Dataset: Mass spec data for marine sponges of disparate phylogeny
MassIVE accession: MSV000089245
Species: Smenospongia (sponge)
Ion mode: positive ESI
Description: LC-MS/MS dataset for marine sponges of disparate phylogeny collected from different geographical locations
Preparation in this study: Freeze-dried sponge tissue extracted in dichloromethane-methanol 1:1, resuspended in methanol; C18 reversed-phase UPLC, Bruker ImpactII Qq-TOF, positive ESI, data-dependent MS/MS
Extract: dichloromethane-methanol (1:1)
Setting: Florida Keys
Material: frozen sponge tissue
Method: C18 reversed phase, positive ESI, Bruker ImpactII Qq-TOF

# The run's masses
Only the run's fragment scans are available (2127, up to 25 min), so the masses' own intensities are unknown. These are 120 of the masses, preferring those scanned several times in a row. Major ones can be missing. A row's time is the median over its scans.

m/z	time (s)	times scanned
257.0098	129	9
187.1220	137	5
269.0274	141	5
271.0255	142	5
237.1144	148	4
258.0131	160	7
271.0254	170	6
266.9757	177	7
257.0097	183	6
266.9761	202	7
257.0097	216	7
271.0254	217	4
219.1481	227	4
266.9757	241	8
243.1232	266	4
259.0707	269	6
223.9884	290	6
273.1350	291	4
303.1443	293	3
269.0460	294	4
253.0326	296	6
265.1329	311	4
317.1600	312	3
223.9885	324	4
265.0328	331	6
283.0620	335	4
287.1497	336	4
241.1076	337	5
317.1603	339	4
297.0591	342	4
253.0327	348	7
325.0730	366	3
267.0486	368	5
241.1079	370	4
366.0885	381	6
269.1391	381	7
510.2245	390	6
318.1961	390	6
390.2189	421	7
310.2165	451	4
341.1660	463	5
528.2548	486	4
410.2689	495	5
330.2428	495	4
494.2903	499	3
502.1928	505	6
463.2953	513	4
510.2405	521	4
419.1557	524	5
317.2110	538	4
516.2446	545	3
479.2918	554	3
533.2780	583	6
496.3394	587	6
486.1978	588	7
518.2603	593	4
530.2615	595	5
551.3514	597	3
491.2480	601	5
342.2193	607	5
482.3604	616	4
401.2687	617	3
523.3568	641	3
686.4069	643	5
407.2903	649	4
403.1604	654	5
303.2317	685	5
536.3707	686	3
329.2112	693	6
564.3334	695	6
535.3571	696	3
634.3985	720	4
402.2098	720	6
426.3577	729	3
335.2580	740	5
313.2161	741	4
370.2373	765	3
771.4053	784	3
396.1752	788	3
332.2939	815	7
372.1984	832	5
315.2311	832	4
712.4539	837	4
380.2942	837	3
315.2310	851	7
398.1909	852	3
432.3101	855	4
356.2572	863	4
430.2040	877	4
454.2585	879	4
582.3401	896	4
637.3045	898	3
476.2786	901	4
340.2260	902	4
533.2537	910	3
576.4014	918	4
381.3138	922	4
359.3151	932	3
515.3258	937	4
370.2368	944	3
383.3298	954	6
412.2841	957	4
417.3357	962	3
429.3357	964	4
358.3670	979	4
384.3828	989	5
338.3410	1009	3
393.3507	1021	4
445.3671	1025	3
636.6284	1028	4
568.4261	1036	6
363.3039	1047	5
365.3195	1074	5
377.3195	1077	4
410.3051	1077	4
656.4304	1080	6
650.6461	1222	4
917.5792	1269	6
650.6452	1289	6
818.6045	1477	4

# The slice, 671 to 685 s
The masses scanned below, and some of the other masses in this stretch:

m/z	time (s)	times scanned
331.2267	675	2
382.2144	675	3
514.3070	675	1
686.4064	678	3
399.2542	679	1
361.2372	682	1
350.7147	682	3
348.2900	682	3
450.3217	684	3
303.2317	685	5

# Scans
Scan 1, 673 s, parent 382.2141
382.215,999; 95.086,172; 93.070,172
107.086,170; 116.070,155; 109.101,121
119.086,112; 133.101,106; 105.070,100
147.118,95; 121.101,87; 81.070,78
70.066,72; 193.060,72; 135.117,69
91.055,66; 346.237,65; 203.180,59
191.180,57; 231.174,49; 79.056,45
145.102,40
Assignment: By mass alone: 116.070 C5H10NO2+, 109.101 C8H13+, 107.086 C8H11+, 95.086 C7H11+, 93.070 C7H9+. Ranked ion formulas (unconfirmed): C20H33NO4P+, score 0.61; C22H28N3O3+, score 0.09. If right, neutral C20H32NO4P, [M+H]+.

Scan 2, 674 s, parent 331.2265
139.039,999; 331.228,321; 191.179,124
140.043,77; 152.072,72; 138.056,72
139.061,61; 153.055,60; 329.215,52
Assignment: C21H31O3+; most likely C21H30O3 as [M+H]+. No structure assigned.

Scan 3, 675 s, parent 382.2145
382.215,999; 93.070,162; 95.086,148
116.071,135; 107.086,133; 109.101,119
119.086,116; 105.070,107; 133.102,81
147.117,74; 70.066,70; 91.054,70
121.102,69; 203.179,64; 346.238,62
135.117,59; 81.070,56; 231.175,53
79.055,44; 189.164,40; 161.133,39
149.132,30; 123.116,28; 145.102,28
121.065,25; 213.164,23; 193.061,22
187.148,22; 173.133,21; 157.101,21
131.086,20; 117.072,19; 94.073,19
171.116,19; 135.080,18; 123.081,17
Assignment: Losses from the precursor: HCl to 346.238. By mass alone: 116.071 C5H10NO2+, 109.101 C8H13+, 107.086 C8H11+, 95.086 C7H11+, 93.070 C7H9+. Ranked ion formulas (unconfirmed): C20H33NO4P+, score 0.50.

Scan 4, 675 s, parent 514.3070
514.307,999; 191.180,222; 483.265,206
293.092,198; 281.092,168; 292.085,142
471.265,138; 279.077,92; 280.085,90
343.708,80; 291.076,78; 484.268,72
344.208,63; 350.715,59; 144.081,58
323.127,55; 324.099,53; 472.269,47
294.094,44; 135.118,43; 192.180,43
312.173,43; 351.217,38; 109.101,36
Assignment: Losses from the precursor: CH5N to 483.265. By mass alone: 144.081 C10H10N+, 135.118 C10H15+, 109.101 C8H13+.

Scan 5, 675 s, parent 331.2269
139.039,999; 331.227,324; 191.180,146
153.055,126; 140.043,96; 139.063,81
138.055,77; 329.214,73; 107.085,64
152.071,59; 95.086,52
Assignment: C21H31O3+; most likely C21H30O3 as [M+H]+. No structure assigned.

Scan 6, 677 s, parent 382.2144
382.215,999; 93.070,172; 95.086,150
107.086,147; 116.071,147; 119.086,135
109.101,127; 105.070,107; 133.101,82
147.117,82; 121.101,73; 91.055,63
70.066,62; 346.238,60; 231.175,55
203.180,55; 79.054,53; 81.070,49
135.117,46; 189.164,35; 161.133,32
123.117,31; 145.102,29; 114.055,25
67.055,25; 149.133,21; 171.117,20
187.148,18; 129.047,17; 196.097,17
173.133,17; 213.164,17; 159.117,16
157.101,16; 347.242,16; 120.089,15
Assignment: By mass alone: 119.086 C9H11+, 116.071 C5H10NO2+, 107.086 C8H11+, 95.086 C7H11+, 93.070 C7H9+. Ranked ion formulas (unconfirmed): C20H33NO4P+, score 0.50.

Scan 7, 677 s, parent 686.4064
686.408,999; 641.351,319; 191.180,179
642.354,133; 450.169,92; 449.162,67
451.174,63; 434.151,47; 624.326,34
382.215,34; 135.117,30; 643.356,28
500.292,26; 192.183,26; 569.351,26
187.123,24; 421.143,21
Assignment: Losses from the precursor: C2H7N to 641.351. By mass alone: 135.117 C10H15+.

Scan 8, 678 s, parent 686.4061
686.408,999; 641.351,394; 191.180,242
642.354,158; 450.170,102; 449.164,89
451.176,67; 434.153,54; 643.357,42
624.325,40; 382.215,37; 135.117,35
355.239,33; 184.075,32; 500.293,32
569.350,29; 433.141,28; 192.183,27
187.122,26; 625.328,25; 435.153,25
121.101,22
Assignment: Losses from the precursor: C2H7N to 641.351. By mass alone: 135.117 C10H15+, 121.101 C9H13+.

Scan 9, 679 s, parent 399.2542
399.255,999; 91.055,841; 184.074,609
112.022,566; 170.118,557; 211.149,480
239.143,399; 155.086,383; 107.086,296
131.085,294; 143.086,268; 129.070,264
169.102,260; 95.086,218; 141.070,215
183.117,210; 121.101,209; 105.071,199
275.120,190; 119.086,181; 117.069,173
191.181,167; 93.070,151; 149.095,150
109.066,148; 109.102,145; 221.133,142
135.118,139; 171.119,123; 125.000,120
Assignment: By mass alone: 155.086 C12H11+, 143.086 C11H11+, 131.085 C10H11+, 107.086 C8H11+, 91.055 C7H7+.

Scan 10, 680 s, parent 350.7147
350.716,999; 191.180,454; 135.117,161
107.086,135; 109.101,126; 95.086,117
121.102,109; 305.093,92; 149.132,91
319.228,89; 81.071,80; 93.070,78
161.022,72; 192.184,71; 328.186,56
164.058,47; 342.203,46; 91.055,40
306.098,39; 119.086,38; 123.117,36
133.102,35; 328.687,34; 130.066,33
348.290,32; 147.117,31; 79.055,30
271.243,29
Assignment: By mass alone: 135.117 C10H15+, 121.102 C9H13+, 109.101 C8H13+, 107.086 C8H11+, 95.086 C7H11+.

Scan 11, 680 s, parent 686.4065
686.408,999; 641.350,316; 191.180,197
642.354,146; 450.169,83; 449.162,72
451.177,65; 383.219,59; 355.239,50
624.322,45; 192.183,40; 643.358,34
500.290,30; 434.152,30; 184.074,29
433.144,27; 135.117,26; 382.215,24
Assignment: Losses from the precursor: C2H7N to 641.350. By mass alone: 135.117 C10H15+.

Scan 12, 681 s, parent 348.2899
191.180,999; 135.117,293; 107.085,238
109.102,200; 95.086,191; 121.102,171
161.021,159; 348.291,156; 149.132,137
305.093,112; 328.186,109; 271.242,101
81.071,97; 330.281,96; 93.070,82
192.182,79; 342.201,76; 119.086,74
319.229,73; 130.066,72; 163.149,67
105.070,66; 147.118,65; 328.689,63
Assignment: The ion is C22H38NO2+.

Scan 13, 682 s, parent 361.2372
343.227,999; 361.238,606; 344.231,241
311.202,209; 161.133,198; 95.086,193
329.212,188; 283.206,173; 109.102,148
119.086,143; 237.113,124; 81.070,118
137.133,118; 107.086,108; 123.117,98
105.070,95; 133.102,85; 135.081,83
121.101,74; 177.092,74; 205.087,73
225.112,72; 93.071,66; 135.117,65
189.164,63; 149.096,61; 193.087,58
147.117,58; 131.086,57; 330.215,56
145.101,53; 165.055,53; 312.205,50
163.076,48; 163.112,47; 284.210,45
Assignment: The ion is C22H33O4+.

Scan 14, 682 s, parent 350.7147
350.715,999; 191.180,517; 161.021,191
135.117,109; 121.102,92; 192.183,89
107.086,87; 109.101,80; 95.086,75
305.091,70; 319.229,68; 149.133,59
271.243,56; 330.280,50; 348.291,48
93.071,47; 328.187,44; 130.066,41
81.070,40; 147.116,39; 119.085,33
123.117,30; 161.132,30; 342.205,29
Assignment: By mass alone: 135.117 C10H15+, 121.102 C9H13+, 109.101 C8H13+, 107.086 C8H11+, 95.086 C7H11+.

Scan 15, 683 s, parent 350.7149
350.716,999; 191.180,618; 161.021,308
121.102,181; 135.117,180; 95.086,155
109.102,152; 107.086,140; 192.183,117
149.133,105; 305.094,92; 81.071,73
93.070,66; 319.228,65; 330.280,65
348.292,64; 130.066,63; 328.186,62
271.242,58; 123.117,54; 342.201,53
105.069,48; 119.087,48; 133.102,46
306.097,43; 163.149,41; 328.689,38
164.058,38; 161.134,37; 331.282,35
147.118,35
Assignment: By mass alone: 135.117 C10H15+, 121.102 C9H13+, 109.102 C8H13+, 107.086 C8H11+, 95.086 C7H11+.

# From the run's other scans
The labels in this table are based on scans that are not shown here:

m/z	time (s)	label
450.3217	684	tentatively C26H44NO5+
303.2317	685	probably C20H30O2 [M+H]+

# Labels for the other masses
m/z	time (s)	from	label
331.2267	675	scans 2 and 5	probably C21H30O3 [M+H]+
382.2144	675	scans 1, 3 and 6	unassigned
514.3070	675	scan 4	unassigned
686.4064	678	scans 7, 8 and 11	unassigned
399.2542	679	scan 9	unassigned
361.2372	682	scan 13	C22H33O4+
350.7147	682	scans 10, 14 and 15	unassigned
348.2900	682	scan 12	C22H38NO2+